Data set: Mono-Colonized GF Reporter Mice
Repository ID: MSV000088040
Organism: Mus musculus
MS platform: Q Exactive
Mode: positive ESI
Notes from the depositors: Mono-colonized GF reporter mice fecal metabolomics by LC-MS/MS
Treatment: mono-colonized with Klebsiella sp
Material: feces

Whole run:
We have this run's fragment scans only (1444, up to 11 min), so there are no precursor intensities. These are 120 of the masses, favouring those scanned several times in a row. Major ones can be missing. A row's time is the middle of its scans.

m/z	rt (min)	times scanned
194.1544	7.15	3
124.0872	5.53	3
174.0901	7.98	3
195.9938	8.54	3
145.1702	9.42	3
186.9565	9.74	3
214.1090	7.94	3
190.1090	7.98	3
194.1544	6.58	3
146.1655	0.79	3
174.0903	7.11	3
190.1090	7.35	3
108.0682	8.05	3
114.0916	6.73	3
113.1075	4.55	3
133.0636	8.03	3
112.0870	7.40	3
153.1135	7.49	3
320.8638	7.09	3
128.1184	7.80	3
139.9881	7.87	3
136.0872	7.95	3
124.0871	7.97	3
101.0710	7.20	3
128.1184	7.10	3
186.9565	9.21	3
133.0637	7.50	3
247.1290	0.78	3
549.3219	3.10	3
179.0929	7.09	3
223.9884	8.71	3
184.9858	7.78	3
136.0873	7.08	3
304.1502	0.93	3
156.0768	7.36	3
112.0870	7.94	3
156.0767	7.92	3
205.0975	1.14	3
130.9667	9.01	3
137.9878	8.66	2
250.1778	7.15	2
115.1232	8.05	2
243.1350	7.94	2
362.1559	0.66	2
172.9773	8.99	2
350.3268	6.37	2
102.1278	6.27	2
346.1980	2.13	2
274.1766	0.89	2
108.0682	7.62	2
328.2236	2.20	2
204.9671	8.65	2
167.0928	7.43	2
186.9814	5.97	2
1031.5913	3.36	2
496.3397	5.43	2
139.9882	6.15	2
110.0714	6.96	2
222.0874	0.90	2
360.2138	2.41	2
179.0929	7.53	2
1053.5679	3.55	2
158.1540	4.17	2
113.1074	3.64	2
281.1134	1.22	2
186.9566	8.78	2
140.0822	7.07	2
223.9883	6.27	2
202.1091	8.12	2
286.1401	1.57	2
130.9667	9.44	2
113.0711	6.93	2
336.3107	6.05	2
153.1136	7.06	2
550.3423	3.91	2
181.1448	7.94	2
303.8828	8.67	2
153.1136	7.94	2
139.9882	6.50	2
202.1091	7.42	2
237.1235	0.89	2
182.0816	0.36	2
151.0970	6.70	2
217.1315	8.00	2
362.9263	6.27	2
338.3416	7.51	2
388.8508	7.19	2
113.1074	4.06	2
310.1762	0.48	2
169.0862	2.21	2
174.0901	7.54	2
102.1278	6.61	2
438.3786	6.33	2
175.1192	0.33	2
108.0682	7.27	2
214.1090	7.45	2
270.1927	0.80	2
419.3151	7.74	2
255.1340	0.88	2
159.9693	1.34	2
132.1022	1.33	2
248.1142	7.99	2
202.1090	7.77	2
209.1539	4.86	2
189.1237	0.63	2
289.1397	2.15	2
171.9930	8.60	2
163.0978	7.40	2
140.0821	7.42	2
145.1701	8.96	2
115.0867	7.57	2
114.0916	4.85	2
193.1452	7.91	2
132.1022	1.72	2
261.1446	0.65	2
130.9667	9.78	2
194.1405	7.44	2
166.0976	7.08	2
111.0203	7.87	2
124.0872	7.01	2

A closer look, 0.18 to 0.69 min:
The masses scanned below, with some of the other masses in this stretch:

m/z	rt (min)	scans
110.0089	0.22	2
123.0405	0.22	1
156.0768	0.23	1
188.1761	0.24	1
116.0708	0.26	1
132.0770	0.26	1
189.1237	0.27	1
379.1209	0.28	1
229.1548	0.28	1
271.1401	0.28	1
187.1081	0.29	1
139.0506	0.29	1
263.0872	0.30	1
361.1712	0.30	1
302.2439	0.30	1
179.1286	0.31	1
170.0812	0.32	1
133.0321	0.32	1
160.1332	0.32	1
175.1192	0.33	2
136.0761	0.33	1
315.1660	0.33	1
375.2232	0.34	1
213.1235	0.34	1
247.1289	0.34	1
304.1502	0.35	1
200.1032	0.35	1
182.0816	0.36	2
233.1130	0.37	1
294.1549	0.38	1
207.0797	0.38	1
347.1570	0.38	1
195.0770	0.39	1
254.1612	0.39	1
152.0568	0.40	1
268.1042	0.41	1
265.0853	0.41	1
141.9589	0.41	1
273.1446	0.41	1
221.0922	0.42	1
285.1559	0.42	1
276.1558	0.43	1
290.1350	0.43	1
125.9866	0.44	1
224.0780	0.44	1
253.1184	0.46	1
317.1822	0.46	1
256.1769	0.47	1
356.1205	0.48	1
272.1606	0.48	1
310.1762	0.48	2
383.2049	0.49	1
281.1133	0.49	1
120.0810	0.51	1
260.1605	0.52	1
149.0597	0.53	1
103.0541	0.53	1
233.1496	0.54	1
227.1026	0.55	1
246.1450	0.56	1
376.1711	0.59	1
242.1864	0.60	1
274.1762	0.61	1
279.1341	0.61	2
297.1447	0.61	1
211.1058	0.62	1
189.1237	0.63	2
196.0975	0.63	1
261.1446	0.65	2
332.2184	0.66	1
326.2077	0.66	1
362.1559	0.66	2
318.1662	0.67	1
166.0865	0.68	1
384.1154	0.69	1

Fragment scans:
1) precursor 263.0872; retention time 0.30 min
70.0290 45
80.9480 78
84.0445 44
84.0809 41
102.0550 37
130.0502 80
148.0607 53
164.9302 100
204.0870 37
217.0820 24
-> Ion C9H15N2O7+, likely [M+H]+ of C9H14N2O7; structure open.
Assigned peaks:
- 70.0290 C3H4NO+
- 84.0445 C4H6NO+
- 84.0809 C5H10N+
- 102.0550 C4H8NO2+
- 130.0502 C5H8NO3+
- 148.0607 C5H10NO4+
- 204.0870 C8H14NO5+ (CHNO2 lost)
- 217.0820 C8H13N2O5+ (CH2O2 lost)
Candidates for C9H14N2O7 [M+H]+, with the chance of each:
- 0.20 beta-Asp-Glu, NC(CC(=O)NC(CCC(=O)O)C(=O)O)C(=O)O
- 0.11 Asp-Glu, NC(CC(=O)O)C(=O)NC(CCC(=O)O)C(=O)O
- 0.04 Glutamylaspartate, NC(CCC(=O)NC(CC(=O)O)C(=O)O)C(=O)O
- 0.65 none of these

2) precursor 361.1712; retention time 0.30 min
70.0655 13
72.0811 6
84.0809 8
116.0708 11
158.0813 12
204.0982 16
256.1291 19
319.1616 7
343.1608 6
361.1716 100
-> Ion C14H25N4O7+, likely [M+H]+ of C14H24N4O7; structure open.
Assigned peaks:
- 70.0655 C4H8N+
- 72.0811 C4H10N+
- 84.0809 C5H10N+
- 116.0708 C5H10NO2+
- 158.0813 C7H12NO3+
- 204.0982 C7H14N3O4+
- 256.1291 C11H18N3O4+
- 319.1616 C12H23N4O6+ (C2H2O lost)
- 343.1608 C14H23N4O6+ (H2O lost)
- 361.1716 C14H25N4O7+ (precursor)
Candidates for C14H24N4O7 [M+H]+, with the chance of each:
- 0.16 CC(=O)NC(CCCN=C1NC(=O)C(CC(O)C(O)CO)N1)C(=O)O (in silico)
- 0.84 none of these

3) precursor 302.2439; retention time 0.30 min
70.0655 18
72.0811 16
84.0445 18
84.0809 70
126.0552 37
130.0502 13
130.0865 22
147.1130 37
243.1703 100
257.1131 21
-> Ion formula probably C15H32N3O3+.
Assigned peaks:
- 70.0655 C4H8N+
- 72.0811 C4H10N+
- 84.0445 C4H6NO+
- 84.0809 C5H10N+
- 126.0552 C6H8NO2+
- 130.0502 C5H8NO3+
- 130.0865 C6H12NO2+
- 147.1130 C6H15N2O2+
- 243.1703 C12H23N2O3+ (C3H9N lost)

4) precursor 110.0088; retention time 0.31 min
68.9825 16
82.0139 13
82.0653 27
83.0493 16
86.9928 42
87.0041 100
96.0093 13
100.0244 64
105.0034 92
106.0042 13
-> Likely magnesium adduct ion: MgC3H4NO2+.

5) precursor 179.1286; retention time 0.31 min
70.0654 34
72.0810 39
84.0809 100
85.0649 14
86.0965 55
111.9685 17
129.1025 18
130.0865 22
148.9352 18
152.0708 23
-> Ion formula probably C9H15N4+. The call may need more than this one scan.
Assigned peaks:
- 70.0654 C4H8N+
- 72.0810 C4H10N+
- 84.0809 C5H10N+ (C4H5N3 lost)
- 86.0965 C5H12N+ (C4H3N3 lost)

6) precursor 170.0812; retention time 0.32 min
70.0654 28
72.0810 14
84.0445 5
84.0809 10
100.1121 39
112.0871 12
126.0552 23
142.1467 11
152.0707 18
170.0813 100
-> Ion formula probably C8H12NO3+.
Assigned peaks:
- 70.0654 C4H8N+
- 72.0810 C4H10N+ (C4H2O3 lost)
- 84.0445 C4H6NO+ (C4H6O2 lost)
- 84.0809 C5H10N+ (C3H2O3 lost)
- 126.0552 C6H8NO2+ (C2H4O lost)
- 152.0707 C8H10NO2+ (H2O lost)
- 170.0813 C8H12NO3+ (precursor)

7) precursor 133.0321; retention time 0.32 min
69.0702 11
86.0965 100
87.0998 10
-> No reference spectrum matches. No formula scored well. By mass alone: 69.0702 C5H9+.

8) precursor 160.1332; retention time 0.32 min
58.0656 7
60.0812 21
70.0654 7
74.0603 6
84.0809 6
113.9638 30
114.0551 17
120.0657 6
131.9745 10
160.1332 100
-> The ion is C8H18NO2+.

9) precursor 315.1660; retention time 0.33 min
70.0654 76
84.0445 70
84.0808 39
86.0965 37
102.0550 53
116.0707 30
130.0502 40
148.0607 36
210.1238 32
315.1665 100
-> Ion formula probably C13H23N4O5+.
Assigned peaks:
- 70.0654 C4H8N+
- 84.0445 C4H6NO+
- 84.0808 C5H10N+
- 86.0965 C5H12N+
- 102.0550 C4H8NO2+
- 116.0707 C5H10NO2+
- 130.0502 C5H8NO3+
- 148.0607 C5H10NO4+
- 210.1238 C10H16N3O2+
- 315.1665 C13H23N4O5+ (precursor)

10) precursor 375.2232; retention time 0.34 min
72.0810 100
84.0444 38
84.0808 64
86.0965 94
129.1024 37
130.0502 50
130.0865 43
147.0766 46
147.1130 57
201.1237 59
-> Tentatively glutamylvalyllysine, CC(C)C(NC(=O)C(N)CCC(=O)O)C(=O)NC(CCCCN)C(=O)O or a related isomer (C16H30N4O6, [M+H]+). Likely class: Polypeptides.
Assigned peaks:
- 72.0810 C4H10N+
- 84.0444 C4H6NO+
- 84.0808 C5H10N+
- 86.0965 C5H12N+
- 129.1024 C6H13N2O+
- 130.0502 C5H8NO3+
- 130.0865 C6H12NO2+
- 147.0766 C5H11N2O3+
- 147.1130 C6H15N2O2+
- 201.1237 C9H17N2O3+

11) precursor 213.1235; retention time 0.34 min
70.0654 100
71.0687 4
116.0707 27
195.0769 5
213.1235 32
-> Likely Pro-Pro, O=C(O)C1CCCN1C(=O)C1CCCN1 or a close isomer (C10H16N2O3, [M+H]+). Likely class: Carboxylic acids and derivatives.
Assigned peaks:
- 70.0654 C4H8N+
- 116.0707 C5H10NO2+ (C5H7NO lost)
- 213.1235 C10H17N2O3+ (precursor)

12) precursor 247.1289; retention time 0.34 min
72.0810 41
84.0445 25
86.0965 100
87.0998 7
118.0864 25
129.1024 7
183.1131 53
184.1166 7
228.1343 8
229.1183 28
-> Ion C10H19N2O5+, likely [M+H]+ of C10H18N2O5; structure open. Likely class: Carboxylic acids and derivatives.
Assigned peaks:
- 72.0810 C4H10N+
- 84.0445 C4H6NO+
- 86.0965 C5H12N+
- 118.0864 C5H12NO2+
- 129.1024 C6H13N2O+
- 183.1131 C9H15N2O2+ (CH2O2 + H2O lost)
- 229.1183 C10H17N2O4+ (H2O lost)
Candidates for C10H18N2O5 [M+H]+, with the chance of each:
- 0.13 Ile-Asp, CCC(C)C(N)C(=O)NC(CC(=O)O)C(=O)O
- 0.11 Leu-Asp, CC(C)CC(N)C(=O)NC(CC(=O)O)C(=O)O
- 0.07 Asp-Ile, CCC(C)C(NC(=O)C(N)CC(=O)O)C(=O)O
- 0.69 none of these

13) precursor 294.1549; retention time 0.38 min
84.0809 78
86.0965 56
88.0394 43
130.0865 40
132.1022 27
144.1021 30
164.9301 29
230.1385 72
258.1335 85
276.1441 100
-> Ion C12H24NO7+, likely [M+H]+ of C12H23NO7; structure open.
Assigned peaks:
- 84.0809 C5H10N+
- 86.0965 C5H12N+
- 88.0394 C3H6NO2+
- 130.0865 C6H12NO2+
- 132.1022 C6H14NO2+
- 144.1021 C7H14NO2+
- 230.1385 C11H20NO4+ (CH2O2 + H2O lost)
- 258.1335 C12H20NO5+ (2 H2O lost)
- 276.1441 C12H22NO6+ (H2O lost)
Candidates for C12H23NO7 [M+H]+, with the chance of each:
- 0.21 CC(C)CC(NC(C=O)C(O)C(O)C(O)CO)C(=O)O
- 0.79 none of these

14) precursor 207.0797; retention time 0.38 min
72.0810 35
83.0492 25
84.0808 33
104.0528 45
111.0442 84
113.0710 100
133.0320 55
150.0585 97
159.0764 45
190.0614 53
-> Level 3: C7H14N2O3S | [M+H]+ | Glycyl-dl-methionine or isomer | CSCCC(NC(=O)CN)C(=O)O.
Assigned peaks:
- 72.0810 C4H10N+
- 83.0492 C5H7O+
- 84.0808 C5H10N+
- 104.0528 C4H10NS+
- 111.0442 C6H7O2+
- 113.0710 C5H9N2O+ (C2H6O2S lost)
- 133.0320 C5H9O2S+ (C2H6N2O lost)
- 150.0585 C5H12NO2S+ (C2H3NO lost)
- 159.0764 C6H11N2O3+ (CH4S lost)

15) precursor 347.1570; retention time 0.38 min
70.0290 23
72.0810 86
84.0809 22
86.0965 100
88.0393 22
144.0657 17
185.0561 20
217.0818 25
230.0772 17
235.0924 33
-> Ion C13H23N4O7+, likely [M+H]+ of C13H22N4O7; structure open.
Assigned peaks:
- 70.0290 C3H4NO+
- 72.0810 C4H10N+
- 84.0809 C5H10N+
- 86.0965 C5H12N+
- 88.0393 C3H6NO2+
- 144.0657 C6H10NO3+
- 185.0561 C7H9N2O4+
- 217.0818 C8H13N2O5+
- 230.0772 C8H12N3O5+
- 235.0924 C8H15N2O6+
Candidates for C13H22N4O7 [M+H]+, with the chance of each:
- 0.06 Asp-Asn-Val, CC(C)C(NC(=O)C(CC(N)=O)NC(=O)C(N)CC(=O)O)C(=O)O
- 0.06 Asn-Asp-Val, CC(C)C(NC(=O)C(CC(=O)O)NC(=O)C(N)CC(N)=O)C(=O)O
- 0.88 none of these

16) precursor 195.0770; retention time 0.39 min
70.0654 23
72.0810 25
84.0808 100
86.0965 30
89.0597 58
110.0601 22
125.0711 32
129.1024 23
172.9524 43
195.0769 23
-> Ion formula probably C9H11N2O3+. This ion alone may not settle the call.

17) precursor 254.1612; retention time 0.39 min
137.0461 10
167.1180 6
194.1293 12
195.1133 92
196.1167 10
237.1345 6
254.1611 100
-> Tentatively Verpacamide A, NC(N)=NCCCC1NC(=O)C2CCCN2C1=O or a related isomer (C11H19N5O2, [M+H]+). Likely class: Carboxylic acids and derivatives.
Assigned peaks:
- 137.0461 C5H5N4O+
- 167.1180 C9H15N2O+ (C2H5N3O lost)
- 194.1293 C10H16N3O+ (CH4N2O lost)
- 195.1133 C10H15N2O2+ (CH5N3 lost)
- 237.1345 C11H17N4O2+ (NH3 lost)
- 254.1611 C11H20N5O2+ (precursor)

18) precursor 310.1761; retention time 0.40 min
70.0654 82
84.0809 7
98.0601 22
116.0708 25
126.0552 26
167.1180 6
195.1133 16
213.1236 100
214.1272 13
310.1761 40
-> Likely Pro-Pro-Pro, O=C(O)C1CCCN1C(=O)C1CCCN1C(=O)C1CCCN1 or a close isomer (C15H23N3O4, [M+H]+). Likely class: Polypeptides.
Assigned peaks:
- 70.0654 C4H8N+
- 84.0809 C5H10N+
- 98.0601 C5H8NO+
- 116.0708 C5H10NO2+
- 126.0552 C6H8NO2+
- 167.1180 C9H15N2O+
- 195.1133 C10H15N2O2+
- 213.1236 C10H17N2O3+ (C5H7NO lost)
- 310.1761 C15H24N3O4+ (precursor)

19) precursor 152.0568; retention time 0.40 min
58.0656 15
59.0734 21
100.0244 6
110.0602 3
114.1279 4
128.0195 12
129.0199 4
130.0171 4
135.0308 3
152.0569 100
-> The ion is C5H6N5O+.

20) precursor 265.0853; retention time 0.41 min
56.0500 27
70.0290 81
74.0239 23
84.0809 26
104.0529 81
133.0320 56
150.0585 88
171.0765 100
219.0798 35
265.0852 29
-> [M+H]+ of C9H16N2O5S, probably CSCCC(NC(=O)CC(N)C(=O)O)C(=O)O.
Assigned peaks:
- 56.0500 C3H6N+
- 70.0290 C3H4NO+
- 74.0239 C2H4NO2+
- 84.0809 C5H10N+
- 104.0529 C4H10NS+
- 133.0320 C5H9O2S+
- 150.0585 C5H12NO2S+
- 171.0765 C7H11N2O3+ (C2H6O2S lost)
- 219.0798 C8H15N2O3S+ (CH2O2 lost)
- 265.0852 C9H17N2O5S+ (precursor)
Candidates for C9H16N2O5S [M+H]+, with the chance of each:
- 0.79 CSCCC(NC(=O)CC(N)C(=O)O)C(=O)O
- 0.21 none of these

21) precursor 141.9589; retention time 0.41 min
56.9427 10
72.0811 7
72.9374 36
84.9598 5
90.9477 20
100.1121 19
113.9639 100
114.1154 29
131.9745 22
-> Likely inorganic or metal-containing ion.

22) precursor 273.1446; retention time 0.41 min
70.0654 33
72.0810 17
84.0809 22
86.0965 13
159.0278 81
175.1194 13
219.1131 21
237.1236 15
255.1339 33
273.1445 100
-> Ion C12H21N2O5+, likely [M+H]+ of C12H20N2O5; structure open. Likely class: Diazines.
Assigned peaks:
- 70.0654 C4H8N+
- 72.0810 C4H10N+
- 84.0809 C5H10N+
- 86.0965 C5H12N+
- 219.1131 C12H15N2O2+ (3 H2O lost)
- 237.1236 C12H17N2O3+ (2 H2O lost)
- 255.1339 C12H19N2O4+ (H2O lost)
- 273.1445 C12H21N2O5+ (precursor)
Candidates for C12H20N2O5 [M+H]+, with the chance of each:
- 0.06 4-[5-(3,4-dihydroxybutyl)pyrazin-2-yl]butane-1,2,3-triol, OCC(O)CCc1cnc(CC(O)C(O)CO)cn1
- 0.05 1-[6-(4-hydroxybutyl)pyrazin-2-yl]butane-1,2,3,4-tetrol, OCCCCc1cncc(C(O)C(O)C(O)CO)n1
- 0.89 none of these

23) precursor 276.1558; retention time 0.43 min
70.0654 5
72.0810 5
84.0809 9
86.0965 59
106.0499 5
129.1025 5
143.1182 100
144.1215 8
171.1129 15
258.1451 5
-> Ion C11H22N3O5+, likely [M+H]+ of C11H21N3O5; structure open. Likely class: Polypeptides.
Assigned peaks:
- 70.0654 C4H8N+
- 72.0810 C4H10N+
- 84.0809 C5H10N+
- 86.0965 C5H12N+
- 106.0499 C3H8NO3+
- 129.1025 C6H13N2O+
- 143.1182 C7H15N2O+
- 171.1129 C8H15N2O2+
- 258.1451 C11H20N3O4+ (H2O lost)
Candidates for C11H21N3O5 [M+H]+, with the chance of each:
- 0.15 Gly-Leu-Ser, CC(C)CC(NC(=O)CN)C(=O)NC(CO)C(=O)O
- 0.85 none of these

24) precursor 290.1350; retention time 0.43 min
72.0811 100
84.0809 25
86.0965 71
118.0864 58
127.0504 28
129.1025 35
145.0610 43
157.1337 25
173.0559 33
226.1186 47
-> Tentatively Asp-Gly-Val, CC(C)C(NC(=O)CNC(=O)C(N)CC(=O)O)C(=O)O or a related isomer (C11H19N3O6, [M+H]+).
Assigned peaks:
- 72.0811 C4H10N+
- 84.0809 C5H10N+
- 86.0965 C5H12N+
- 118.0864 C5H12NO2+
- 127.0504 C5H7N2O2+
- 129.1025 C6H13N2O+
- 145.0610 C5H9N2O3+
- 157.1337 C8H17N2O+
- 173.0559 C6H9N2O4+
- 226.1186 C10H16N3O3+ (CH2O2 + H2O lost)
Candidates for C11H19N3O6 [M+H]+, with the chance of each:
- 0.41 Asp-Gly-Val, CC(C)C(NC(=O)CNC(=O)C(N)CC(=O)O)C(=O)O
- 0.06 Gly-Asp-Val, CC(C)C(NC(=O)C(CC(=O)O)NC(=O)CN)C(=O)O
- 0.53 none of these

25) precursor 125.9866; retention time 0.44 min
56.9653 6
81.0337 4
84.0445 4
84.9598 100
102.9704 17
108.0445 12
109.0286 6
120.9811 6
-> Likely calcium adduct ion: CaC3H4NO2+.

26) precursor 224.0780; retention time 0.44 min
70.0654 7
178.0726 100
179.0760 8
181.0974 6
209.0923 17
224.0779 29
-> [M+H]+ of C8H9N5O3; best candidate, uncertain: 2-[(6-oxo-1,7-dihydropurin-2-yl)amino]propanoic acid, CC(Nc1nc2nc[nH]c2c(=O)[nH]1)C(=O)O.
Assigned peaks:
- 70.0654 C4H8N+
- 178.0726 C7H8N5O+ (CH2O2 lost)
- 224.0779 C8H10N5O3+ (precursor)
Candidates for C8H9N5O3 [M+H]+, with the chance of each:
- 0.57 2-[(6-oxo-1,7-dihydropurin-2-yl)amino]propanoic acid, CC(Nc1nc2nc[nH]c2c(=O)[nH]1)C(=O)O
- 0.43 none of these

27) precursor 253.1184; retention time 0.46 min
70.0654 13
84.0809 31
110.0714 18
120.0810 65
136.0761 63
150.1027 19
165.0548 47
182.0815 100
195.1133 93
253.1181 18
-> Ion C12H17N2O4+, likely [M+H]+ of C12H16N2O4; structure open.
Assigned peaks:
- 70.0654 C4H8N+
- 84.0809 C5H10N+
- 120.0810 C8H10N+
- 136.0761 C8H10NO+
- 165.0548 C9H9O3+ (C3H8N2O lost)
- 182.0815 C9H12NO3+ (C3H5NO lost)
- 195.1133 C10H15N2O2+ (C2H2O2 lost)
- 253.1181 C12H17N2O4+ (precursor)
Candidates for C12H16N2O4 [M+H]+, with the chance of each:
- 0.47 CC(N)C(=O)NC(Cc1ccc(O)cc1)C(=O)O
- 0.14 CNCC(=O)NC(Cc1ccc(O)cc1)C(=O)O
- 0.39 none of these

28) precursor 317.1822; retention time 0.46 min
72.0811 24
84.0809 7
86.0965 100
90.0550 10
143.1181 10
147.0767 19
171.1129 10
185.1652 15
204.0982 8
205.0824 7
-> Ion C13H25N4O5+, likely [M+H]+ of C13H24N4O5; structure open.
Assigned peaks:
- 72.0811 C4H10N+
- 84.0809 C5H10N+
- 86.0965 C5H12N+
- 90.0550 C3H8NO2+
- 143.1181 C7H15N2O+
- 147.0767 C5H11N2O3+
- 171.1129 C8H15N2O2+
- 185.1652 C10H21N2O+
- 204.0982 C7H14N3O4+
- 205.0824 C7H13N2O5+

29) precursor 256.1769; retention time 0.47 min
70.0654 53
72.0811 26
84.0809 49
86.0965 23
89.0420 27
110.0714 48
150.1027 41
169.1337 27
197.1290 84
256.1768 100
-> Ion formula probably C11H22N5O2+.
Assigned peaks:
- 70.0654 C4H8N+
- 72.0811 C4H10N+
- 84.0809 C5H10N+
- 86.0965 C5H12N+
- 110.0714 C5H8N3+
- 150.1027 C8H12N3+
- 169.1337 C9H17N2O+ (C2H5N3O lost)
- 197.1290 C10H17N2O2+ (CH5N3 lost)
- 256.1768 C11H22N5O2+ (precursor)

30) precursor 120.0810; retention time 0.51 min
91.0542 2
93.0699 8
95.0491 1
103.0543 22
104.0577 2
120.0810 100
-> The ion is C8H10N+. Possibly formed in the source.
Assigned peaks:
- 91.0542 C7H7+ (CH3N lost)
- 93.0699 C7H9+ (HCN lost)
- 103.0543 C8H7+ (NH3 lost)
- 120.0810 C8H10N+ (precursor)

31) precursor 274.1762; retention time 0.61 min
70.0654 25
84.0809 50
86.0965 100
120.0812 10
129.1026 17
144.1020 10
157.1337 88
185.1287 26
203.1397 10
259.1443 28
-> Ion C12H24N3O4+, likely [M+H]+ of C12H23N3O4; structure open.
Assigned peaks:
- 70.0654 C4H8N+
- 84.0809 C5H10N+
- 86.0965 C5H12N+
- 120.0812 C8H10N+
- 129.1026 C6H13N2O+
- 144.1020 C7H14NO2+
- 157.1337 C8H17N2O+
- 185.1287 C9H17N2O2+ (C3H7NO2 lost)
- 203.1397 C9H19N2O3+ (C3H5NO lost)
Candidates for C12H23N3O4 [M+H]+, with the chance of each:
- 0.15 Ile-Ala-Ala, CCC(C)C(N)C(=O)NC(C)C(=O)NC(C)C(=O)O
- 0.11 Leu-Ala-Ala, CC(C)CC(N)C(=O)NC(C)C(=O)NC(C)C(=O)O
- 0.74 none of these

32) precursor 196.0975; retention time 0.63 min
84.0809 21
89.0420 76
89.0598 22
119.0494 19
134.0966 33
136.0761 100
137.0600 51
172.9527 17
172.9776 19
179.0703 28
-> The ion is C10H14NO3+.
Assigned peaks:
- 84.0809 C5H10N+
- 89.0598 C4H9O2+
- 119.0494 C8H7O+ (C2H7NO2 lost)
- 134.0966 C9H12N+ (CH2O3 lost)
- 136.0761 C8H10NO+ (C2H4O2 lost)
- 137.0600 C8H9O2+ (C2H5NO lost)
- 179.0703 C10H11O3+ (NH3 lost)
Candidates for C10H13NO3 [M+H]+, with the chance of each:
- 0.22 Tyrosine methyl ester, COC(=O)C(N)Cc1ccc(O)cc1
- 0.78 none of these

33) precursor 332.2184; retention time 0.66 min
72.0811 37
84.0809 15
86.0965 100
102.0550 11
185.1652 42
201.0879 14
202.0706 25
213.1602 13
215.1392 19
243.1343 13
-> Ion C15H30N3O5+, likely [M+H]+ of C15H29N3O5; structure open.
Assigned peaks:
- 72.0811 C4H10N+
- 84.0809 C5H10N+
- 86.0965 C5H12N+
- 102.0550 C4H8NO2+
- 185.1652 C10H21N2O+
- 201.0879 C8H13N2O4+
- 202.0706 C8H12NO5+
- 213.1602 C11H21N2O2+
- 215.1392 C10H19N2O3+
- 243.1343 C11H19N2O4+ (C4H11NO lost)

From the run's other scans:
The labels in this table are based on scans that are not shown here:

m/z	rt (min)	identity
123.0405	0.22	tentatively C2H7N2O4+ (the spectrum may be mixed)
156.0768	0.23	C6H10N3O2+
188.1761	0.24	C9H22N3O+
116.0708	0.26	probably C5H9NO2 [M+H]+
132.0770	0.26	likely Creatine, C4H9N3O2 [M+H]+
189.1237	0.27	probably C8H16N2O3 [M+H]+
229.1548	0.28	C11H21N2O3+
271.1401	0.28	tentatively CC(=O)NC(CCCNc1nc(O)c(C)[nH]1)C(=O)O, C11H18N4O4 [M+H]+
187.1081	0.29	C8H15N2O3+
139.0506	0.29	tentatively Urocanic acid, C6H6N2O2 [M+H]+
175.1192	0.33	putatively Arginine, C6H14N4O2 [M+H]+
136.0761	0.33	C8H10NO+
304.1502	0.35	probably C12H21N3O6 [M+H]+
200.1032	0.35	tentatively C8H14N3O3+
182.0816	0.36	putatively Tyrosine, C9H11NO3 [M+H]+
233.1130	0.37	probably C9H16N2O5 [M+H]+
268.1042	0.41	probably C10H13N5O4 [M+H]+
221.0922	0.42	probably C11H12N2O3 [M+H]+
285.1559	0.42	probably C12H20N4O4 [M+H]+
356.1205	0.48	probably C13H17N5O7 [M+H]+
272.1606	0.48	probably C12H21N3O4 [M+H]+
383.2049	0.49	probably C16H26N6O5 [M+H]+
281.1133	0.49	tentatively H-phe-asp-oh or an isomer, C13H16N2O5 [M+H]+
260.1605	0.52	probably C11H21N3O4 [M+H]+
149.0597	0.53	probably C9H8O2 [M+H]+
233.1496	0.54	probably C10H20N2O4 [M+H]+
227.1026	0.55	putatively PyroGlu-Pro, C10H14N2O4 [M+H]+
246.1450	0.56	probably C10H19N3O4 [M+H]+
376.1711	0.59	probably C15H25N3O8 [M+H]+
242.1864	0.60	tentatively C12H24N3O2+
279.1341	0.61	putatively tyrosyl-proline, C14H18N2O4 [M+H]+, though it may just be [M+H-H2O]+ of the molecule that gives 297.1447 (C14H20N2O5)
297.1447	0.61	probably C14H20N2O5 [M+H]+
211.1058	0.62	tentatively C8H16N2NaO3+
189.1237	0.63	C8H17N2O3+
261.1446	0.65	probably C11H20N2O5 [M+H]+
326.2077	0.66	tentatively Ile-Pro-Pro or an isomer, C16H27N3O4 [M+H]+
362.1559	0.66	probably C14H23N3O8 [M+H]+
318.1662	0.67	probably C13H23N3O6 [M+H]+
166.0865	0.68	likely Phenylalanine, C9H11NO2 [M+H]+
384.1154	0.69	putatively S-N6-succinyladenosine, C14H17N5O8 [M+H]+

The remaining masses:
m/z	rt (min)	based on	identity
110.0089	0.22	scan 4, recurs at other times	probably a magnesium adduct ion (perhaps background, or a peak's tail)
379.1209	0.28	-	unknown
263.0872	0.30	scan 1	probably C9H14N2O7 [M+H]+
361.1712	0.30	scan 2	probably C14H24N4O7 [M+H]+
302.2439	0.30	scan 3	tentatively C15H32N3O3+
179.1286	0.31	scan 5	tentatively C9H15N4+
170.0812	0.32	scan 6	tentatively C8H12NO3+
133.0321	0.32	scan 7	unknown
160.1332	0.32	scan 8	probably C8H18NO2+
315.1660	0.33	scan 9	tentatively C13H23N4O5+
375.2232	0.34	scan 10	tentatively glutamylvalyllysine or an isomer, C16H30N4O6 [M+H]+
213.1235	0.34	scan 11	likely Pro-Pro or an isomer, C10H16N2O3 [M+H]+
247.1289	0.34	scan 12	probably C10H18N2O5 [M+H]+
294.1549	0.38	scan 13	probably C12H23NO7 [M+H]+
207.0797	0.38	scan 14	tentatively Glycyl-dl-methionine or an isomer, C7H14N2O3S [M+H]+
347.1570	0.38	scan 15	probably C13H22N4O7 [M+H]+
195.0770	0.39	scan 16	tentatively C9H11N2O3+
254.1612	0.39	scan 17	tentatively Verpacamide A or an isomer, C11H19N5O2 [M+H]+
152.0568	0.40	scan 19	probably C5H6N5O+
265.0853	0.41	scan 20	likely CSCCC(NC(=O)CC(N)C(=O)O)C(=O)O, C9H16N2O5S [M+H]+
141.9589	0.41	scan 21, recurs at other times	probably an inorganic or metal-containing ion (perhaps background, or a peak's tail)
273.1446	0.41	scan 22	probably C12H20N2O5 [M+H]+
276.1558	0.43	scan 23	probably C11H21N3O5 [M+H]+
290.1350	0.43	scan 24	tentatively Asp-Gly-Val or an isomer, C11H19N3O6 [M+H]+
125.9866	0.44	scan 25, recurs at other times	probably a calcium adduct ion (perhaps background, or a peak's tail)
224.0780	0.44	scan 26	tentatively 2-[(6-oxo-1,7-dihydropurin-2-yl)amino]propanoic acid, C8H9N5O3 [M+H]+
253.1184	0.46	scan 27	probably C12H16N2O4 [M+H]+
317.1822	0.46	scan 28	probably C13H24N4O5 [M+H]+
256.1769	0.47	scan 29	tentatively C11H22N5O2+
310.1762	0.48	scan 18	likely Pro-Pro-Pro or an isomer, C15H23N3O4 [M+H]+
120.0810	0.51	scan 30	C8H10N+
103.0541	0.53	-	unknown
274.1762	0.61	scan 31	probably C12H23N3O4 [M+H]+
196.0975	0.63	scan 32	C10H14NO3+
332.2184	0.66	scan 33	probably C15H29N3O5 [M+H]+